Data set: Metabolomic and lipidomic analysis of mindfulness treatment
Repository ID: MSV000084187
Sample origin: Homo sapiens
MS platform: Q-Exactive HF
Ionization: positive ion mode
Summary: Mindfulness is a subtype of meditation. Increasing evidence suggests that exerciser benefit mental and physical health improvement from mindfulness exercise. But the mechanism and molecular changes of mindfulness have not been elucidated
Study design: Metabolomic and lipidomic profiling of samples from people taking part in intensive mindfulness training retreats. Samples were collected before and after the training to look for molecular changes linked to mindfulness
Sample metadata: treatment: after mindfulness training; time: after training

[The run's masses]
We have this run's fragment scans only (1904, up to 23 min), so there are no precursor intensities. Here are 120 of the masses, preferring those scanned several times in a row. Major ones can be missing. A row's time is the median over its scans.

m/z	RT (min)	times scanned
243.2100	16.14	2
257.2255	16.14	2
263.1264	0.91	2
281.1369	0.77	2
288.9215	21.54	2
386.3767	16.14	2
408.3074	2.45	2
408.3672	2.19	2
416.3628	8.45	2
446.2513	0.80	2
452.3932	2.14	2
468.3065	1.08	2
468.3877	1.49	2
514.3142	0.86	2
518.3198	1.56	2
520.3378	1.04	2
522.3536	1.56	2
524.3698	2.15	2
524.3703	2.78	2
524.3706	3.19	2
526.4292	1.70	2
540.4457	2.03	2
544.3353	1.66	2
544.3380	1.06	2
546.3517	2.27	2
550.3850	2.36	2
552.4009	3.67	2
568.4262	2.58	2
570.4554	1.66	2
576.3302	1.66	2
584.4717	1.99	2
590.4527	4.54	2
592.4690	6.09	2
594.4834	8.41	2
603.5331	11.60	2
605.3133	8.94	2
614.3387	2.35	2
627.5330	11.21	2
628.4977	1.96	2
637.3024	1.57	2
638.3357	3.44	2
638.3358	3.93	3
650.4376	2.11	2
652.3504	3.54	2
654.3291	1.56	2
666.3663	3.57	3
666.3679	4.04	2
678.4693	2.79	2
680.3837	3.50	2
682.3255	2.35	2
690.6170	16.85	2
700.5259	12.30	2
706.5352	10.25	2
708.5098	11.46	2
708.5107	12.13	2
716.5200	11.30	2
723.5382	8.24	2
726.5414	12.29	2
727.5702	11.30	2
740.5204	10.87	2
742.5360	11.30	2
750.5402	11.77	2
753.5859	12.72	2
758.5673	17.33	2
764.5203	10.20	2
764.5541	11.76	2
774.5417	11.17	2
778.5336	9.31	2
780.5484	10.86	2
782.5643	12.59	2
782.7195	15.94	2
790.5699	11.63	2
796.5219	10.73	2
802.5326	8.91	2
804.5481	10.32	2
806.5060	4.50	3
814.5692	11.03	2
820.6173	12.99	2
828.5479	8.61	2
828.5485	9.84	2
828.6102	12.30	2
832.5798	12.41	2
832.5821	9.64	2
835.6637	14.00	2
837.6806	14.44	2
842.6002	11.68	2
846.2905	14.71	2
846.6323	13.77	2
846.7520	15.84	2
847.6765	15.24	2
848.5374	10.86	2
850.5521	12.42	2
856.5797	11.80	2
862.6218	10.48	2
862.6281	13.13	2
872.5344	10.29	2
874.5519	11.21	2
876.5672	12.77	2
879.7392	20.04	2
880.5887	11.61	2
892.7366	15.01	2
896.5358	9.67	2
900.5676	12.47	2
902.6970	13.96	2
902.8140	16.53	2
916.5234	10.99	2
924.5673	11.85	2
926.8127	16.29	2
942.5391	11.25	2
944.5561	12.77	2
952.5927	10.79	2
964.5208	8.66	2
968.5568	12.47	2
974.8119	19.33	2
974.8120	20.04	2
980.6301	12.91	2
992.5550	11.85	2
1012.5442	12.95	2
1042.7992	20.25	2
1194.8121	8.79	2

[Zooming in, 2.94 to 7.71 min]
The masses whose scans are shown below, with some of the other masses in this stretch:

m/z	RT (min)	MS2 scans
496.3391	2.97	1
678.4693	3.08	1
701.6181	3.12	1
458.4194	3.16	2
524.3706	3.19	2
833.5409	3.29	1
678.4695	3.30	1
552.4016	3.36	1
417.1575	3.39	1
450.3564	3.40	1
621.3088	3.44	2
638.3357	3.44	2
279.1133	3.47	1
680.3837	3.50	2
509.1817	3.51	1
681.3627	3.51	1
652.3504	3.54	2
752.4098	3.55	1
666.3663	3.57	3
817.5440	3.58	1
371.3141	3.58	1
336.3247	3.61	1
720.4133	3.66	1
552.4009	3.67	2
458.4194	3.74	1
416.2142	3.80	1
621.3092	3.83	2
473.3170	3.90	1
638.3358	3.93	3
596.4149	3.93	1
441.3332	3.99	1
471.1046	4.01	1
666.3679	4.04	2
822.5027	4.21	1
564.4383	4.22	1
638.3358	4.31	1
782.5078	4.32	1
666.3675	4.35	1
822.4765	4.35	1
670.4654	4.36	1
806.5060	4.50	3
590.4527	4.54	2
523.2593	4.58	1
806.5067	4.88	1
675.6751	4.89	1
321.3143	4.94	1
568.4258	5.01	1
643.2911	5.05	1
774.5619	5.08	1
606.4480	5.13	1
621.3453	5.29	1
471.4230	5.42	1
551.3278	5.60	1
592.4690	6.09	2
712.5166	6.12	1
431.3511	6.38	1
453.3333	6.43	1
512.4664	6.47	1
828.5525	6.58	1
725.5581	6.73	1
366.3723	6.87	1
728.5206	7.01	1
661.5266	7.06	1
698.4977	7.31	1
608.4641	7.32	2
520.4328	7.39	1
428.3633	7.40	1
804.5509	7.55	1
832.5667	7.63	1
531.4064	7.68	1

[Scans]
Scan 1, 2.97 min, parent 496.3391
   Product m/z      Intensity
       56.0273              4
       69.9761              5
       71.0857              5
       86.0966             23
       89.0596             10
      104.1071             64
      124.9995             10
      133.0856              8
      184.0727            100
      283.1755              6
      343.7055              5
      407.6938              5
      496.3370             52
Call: Assigned ions: 184.0727 C5H15NO4P+, 124.9995 C2H6O4P+, 104.1071 C5H14NO+, 86.0966 C5H12N+. Lipid: LPC 16:0 (C24H50NO7P, [M+H]+).

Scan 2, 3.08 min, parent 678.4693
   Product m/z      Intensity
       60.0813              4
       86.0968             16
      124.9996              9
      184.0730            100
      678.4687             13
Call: Assigned product ions: 184.0730 C5H15NO4P+, 124.9996 C2H6O4P+, 86.0968 C5H12N+. Ion formula C35H69NO9P+; adduct and structure open. Likely class: Glycerophospholipids.

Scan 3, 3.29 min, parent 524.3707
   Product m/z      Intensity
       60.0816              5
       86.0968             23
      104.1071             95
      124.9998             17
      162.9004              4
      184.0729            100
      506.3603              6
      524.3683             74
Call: Level 3: LPC 18:0 | C26H54NO7P | [M+H]+.

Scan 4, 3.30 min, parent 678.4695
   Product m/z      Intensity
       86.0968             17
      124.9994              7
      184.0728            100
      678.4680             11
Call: Peaks explained: 184.0728 C5H15NO4P+, 124.9994 C2H6O4P+, 86.0968 C5H12N+. Ion formula C35H69NO9P+; adduct and structure open. Likely class: Glycerophospholipids.

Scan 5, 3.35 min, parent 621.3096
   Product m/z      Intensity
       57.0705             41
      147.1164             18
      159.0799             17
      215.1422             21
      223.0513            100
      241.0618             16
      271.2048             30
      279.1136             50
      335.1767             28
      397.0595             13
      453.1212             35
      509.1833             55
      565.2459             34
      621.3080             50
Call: Peaks explained: 453.1212 C21H27O7P2+, 223.0513 C11H12O3P+, 57.0705 C4H9+. Likely formula C33H50O7P2 ([M+H]+, ion C33H51O7P2+). Likely class: Benzene and substituted derivatives.

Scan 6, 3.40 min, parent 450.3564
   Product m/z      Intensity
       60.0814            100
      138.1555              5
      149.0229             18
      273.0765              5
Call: Assigned product ions: 149.0229 C8H5O3+, 60.0814 C3H10N+. Best ion formula, uncertain: C27H48NO4+.

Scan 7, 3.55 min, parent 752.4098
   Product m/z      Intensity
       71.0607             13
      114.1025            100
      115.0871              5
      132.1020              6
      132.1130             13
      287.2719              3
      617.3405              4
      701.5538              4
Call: Low-mass fragments fit 132.1130 C5H14N3O+, 132.1020 C6H14NO2+, 114.1025 C5H12N3+, 71.0607 C3H7N2+. Tentative formulas, best first: C41H58N3O10+ 0.12.

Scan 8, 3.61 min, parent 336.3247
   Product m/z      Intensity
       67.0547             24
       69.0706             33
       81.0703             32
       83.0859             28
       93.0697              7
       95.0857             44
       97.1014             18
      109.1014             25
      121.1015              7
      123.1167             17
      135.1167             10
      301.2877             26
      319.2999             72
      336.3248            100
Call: Fragments: 319.2999 C22H39O+, 109.1014 C8H13+, 95.0857 C7H11+, 83.0859 C6H11+, 81.0703 C6H9+, 69.0706 C5H9+. Ion formula C22H42NO+; adduct and structure open.

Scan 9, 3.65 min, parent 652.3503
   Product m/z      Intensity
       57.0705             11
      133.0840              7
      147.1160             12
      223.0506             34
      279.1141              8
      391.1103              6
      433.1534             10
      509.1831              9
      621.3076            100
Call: Assigned ions: 621.3076 C35H38FN8O2+, 509.1831 C27H22FN8O2+, 279.1141 C17H15N2O2+, 223.0506 C13H7N2O2+, 147.1160 C11H15+, 57.0705 C4H9+. Formula C36H42FN9O2 ([M+H]+), rings plus double bonds: 20. No structure assigned.

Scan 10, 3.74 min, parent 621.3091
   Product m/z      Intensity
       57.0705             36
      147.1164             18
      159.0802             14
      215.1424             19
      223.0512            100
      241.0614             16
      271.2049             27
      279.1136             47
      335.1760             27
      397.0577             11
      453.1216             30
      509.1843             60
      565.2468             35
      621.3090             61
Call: Fragments: 509.1843 C25H35O7P2+, 223.0512 C11H12O3P+, 57.0705 C4H9+. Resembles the [M+H]+ spectrum of Bis (2,4-di-tert-butylphenyl) pentaerythritol diphosphite (CC(C)(C)c1ccc(OP2OCC3(CO2)COP(Oc2ccc(C(C)(C)C)cc2C(C)(C)C)OC3)c(C(C)(C)C)c1, m/z 605.3155); the precursor differs by +O. That gives C33H50O7P2 ([M+H]+). The formula is firmer than the structure.

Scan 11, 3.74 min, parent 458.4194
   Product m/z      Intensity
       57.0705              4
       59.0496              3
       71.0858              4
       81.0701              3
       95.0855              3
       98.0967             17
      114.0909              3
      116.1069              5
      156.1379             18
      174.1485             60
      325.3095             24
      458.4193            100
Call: Likely formula C27H55NO4 ([M+H]+, ion C27H56NO4+).
Candidates for C27H55NO4 [M+H]+, with the chance of each:
  CCCCCCCCCCCCCCCCCC(=O)OC(C)CN(CC(C)O)CC(C)O (in silico) 0.10
  none of these 0.90

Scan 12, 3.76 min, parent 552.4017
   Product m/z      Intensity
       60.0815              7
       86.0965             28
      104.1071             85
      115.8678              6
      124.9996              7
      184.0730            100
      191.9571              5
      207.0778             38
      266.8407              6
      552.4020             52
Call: Fragments: 184.0730 C5H15NO4P+, 104.1071 C5H14NO+. Fragments are those of a lysophosphatidylcholine. Mass fits LPC 20:0, C28H58NO7P, as [M+H]+. The spectrum gives chain length, not branching or attachment site.

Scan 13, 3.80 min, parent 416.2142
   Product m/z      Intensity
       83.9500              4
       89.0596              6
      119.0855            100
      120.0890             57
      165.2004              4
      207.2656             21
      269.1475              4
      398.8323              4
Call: Low-mass fragments fit 119.0855 C9H11+, 89.0596 C4H9O2+. Tentative formulas, best first: C20H31N3NaO5+ 0.13.

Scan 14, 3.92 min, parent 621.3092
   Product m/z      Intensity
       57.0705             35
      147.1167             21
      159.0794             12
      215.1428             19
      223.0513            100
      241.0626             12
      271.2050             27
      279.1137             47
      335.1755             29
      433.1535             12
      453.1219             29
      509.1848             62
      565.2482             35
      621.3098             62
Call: Fragment formulas: 509.1848 C25H35O7P2+, 279.1137 C15H20O3P+, 223.0513 C11H12O3P+, 57.0705 C4H9+. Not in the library, but it fragments like Bis (2,4-di-tert-butylphenyl) pentaerythritol diphosphite (CC(C)(C)c1ccc(OP2OCC3(CO2)COP(Oc2ccc(C(C)(C)C)cc2C(C)(C)C)OC3)c(C(C)(C)C)c1) offset by +15.9949 = +O. So [M+H]+ of C33H50O7P2. The link is tentative.

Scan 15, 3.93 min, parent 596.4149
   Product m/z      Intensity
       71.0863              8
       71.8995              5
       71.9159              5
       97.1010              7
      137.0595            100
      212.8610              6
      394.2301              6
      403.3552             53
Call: Low-mass fragments fit 97.1010 C7H13+, 71.0863 C5H11+.

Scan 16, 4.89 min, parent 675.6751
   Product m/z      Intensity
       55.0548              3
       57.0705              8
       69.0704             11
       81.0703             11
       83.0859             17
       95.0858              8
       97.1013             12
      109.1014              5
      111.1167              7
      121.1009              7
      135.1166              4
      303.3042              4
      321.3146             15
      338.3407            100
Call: Peaks explained: 338.3407 C22H44NO+, 321.3146 C22H41O+, 83.0859 C6H11+. Ion formula C44H87N2O2+; adduct and structure open. Likely class: Fatty Acyls.

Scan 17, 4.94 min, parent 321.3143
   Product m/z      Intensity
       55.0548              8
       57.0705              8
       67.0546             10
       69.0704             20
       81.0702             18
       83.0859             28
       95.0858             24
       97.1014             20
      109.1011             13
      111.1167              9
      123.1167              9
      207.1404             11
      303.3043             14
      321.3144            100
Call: Assigned product ions: 97.1014 C7H13+, 95.0858 C7H11+, 83.0859 C6H11+, 69.0704 C5H9+. Ion formula C22H41O+; adduct and structure open. Likely class: Fatty Acyls. May be an in-source fragment.

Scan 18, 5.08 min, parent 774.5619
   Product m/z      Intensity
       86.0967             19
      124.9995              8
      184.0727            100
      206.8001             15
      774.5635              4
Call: Fragments: 184.0727 C5H15NO4P+, 86.0967 C5H12N+. Ion formula C42H81NO9P+; adduct and structure open. Likely class: Glycerophospholipids.

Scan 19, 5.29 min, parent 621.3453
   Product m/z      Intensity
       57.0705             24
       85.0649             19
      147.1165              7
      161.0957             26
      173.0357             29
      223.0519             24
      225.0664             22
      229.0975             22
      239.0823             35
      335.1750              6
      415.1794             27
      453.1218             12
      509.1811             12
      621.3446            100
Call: Low-mass fragments fit 147.1165 C11H15+, 85.0649 C5H9O+, 57.0705 C4H9+.

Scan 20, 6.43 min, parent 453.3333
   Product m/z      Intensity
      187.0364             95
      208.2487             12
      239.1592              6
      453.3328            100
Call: Ion formula C28H46NaO3+; adduct and structure open. This ion alone may not settle the call.

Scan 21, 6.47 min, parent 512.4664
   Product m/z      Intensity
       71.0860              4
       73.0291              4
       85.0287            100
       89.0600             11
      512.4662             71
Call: Fragments: 85.0287 C4H5O2+, 73.0291 C3H5O2+. Ion formula C31H62NO4+; adduct and structure open. Likely class: Fatty Acyls.

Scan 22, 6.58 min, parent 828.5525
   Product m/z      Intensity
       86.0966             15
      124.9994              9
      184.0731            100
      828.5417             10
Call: Fragments: 184.0731 C5H15NO4P+, 124.9994 C2H6O4P+, 86.0966 C5H12N+. phosphatidylcholine; PC 40:9; C48H78NO8P; [M+H]+.

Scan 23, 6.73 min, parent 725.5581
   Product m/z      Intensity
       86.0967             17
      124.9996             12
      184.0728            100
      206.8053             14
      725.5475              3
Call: Assigned product ions: 184.0728 C5H15NO4P+, 86.0967 C5H12N+. Likely the lipid SM 36:4;O2 (C41H77N2O6P, [M+H]+).

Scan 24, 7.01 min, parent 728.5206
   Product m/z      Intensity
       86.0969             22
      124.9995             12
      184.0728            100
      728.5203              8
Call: Assigned product ions: 184.0728 C5H15NO4P+, 86.0969 C5H12N+. Level 3: PC 32:3 | C40H74NO8P | [M+H]+.

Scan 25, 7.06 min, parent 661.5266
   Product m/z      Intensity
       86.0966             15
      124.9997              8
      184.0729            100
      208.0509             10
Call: Assigned product ions: 184.0729 C5H15NO4P+, 124.9997 C2H6O4P+, 86.0966 C5H12N+. sphingomyelin; SM 31:1;O2; C36H73N2O6P; [M+H]+. Only the total of carbons and double bonds is known.

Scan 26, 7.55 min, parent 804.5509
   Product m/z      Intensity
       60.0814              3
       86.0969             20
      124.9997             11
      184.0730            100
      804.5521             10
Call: Assigned product ions: 184.0730 C5H15NO4P+, 124.9997 C2H6O4P+, 86.0969 C5H12N+. PC 38:7, C46H78NO8P, [M+H]+; phosphatidylcholine by its class-specific fragments.

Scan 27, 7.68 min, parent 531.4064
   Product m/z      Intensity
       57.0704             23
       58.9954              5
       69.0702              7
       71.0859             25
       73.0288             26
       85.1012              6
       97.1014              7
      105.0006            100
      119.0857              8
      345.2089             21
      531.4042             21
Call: Assigned ions: 105.0006 C3H5O2S+, 73.0288 C3H5O2+, 71.0859 C5H11+, 57.0704 C4H9+. [M+H]+ of C30H58O5S; probably CCCCCCCCCCCCOC(=O)CCSCCC(=O)OCCCCCCC(O)CCCCC or a near isomer. Likely class: Carboxylic acids and derivatives.

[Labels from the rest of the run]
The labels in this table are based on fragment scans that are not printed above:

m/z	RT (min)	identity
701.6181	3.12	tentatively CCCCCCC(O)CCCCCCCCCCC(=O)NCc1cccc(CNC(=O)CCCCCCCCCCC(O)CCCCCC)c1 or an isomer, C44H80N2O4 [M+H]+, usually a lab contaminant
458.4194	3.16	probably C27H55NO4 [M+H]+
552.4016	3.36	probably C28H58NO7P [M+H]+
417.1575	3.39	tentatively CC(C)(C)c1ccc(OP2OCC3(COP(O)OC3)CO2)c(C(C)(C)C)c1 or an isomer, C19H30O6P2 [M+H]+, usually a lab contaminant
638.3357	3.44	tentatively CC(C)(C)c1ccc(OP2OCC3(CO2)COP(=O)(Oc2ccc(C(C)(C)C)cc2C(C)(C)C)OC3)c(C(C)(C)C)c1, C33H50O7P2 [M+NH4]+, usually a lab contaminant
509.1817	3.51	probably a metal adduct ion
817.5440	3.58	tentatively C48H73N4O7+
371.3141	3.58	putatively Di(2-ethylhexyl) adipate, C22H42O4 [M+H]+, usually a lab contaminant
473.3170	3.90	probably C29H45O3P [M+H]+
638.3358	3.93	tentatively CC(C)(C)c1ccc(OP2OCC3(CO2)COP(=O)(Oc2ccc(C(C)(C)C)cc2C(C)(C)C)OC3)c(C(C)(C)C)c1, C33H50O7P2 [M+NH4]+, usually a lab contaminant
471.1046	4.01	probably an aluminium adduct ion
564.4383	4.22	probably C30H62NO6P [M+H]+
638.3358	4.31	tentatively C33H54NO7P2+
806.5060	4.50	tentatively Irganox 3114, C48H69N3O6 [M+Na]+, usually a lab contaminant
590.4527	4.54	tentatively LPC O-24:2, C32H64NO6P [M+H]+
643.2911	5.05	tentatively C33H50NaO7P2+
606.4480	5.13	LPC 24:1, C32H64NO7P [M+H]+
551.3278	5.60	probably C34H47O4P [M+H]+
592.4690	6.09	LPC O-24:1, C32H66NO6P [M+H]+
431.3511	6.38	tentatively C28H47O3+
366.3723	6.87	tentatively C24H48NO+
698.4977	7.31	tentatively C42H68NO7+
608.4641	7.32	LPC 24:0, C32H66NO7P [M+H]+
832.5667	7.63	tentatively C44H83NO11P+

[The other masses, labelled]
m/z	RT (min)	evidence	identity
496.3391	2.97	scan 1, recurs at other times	LPC 16:0, C24H50NO7P [M+H]+ (perhaps background, or a peak's tail)
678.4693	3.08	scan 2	C35H69NO9P+
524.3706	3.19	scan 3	LPC 18:0, C26H54NO7P [M+H]+
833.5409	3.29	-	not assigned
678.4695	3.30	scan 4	C35H69NO9P+
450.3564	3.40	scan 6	tentatively C27H48NO4+
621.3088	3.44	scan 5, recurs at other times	probably C33H50O7P2 [M+H]+ (perhaps background, or a peak's tail)
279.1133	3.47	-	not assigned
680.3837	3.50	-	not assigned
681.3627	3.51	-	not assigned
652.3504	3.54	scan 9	probably C36H42FN9O2 [M+H]+
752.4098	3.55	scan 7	not assigned
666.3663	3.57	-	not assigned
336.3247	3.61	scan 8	C22H42NO+
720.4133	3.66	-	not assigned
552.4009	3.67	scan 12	LPC 20:0, C28H58NO7P [M+H]+
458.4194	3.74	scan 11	probably C27H55NO4 [M+H]+
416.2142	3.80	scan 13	not assigned
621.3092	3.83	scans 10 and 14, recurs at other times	probably C33H50O7P2 [M+H]+ (perhaps background, or a peak's tail)
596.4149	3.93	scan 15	not assigned
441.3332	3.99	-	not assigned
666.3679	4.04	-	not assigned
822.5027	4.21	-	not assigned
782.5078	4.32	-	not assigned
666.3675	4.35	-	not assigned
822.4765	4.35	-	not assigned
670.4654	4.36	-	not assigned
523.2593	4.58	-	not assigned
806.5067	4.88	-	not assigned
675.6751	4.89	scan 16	C44H87N2O2+
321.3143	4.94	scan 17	C22H41O+
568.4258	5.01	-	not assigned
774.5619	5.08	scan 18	C42H81NO9P+
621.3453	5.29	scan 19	not assigned
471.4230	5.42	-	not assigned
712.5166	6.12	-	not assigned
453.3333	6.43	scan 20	probably C28H46NaO3+
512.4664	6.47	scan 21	C31H62NO4+
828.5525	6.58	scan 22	PC 40:9, C48H78NO8P [M+H]+
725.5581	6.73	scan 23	likely SM 36:4;O2, C41H77N2O6P [M+H]+
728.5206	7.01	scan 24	PC 32:3, C40H74NO8P [M+H]+
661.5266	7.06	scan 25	SM 31:1;O2, C36H73N2O6P [M+H]+
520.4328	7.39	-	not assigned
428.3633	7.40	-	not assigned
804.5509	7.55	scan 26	PC 38:7, C46H78NO8P [M+H]+
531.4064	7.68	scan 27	likely CCCCCCCCCCCCOC(=O)CCSCCC(=O)OCCCCCCC(O)CCCCC or an isomer, C30H58O5S [M+H]+, usually a lab contaminant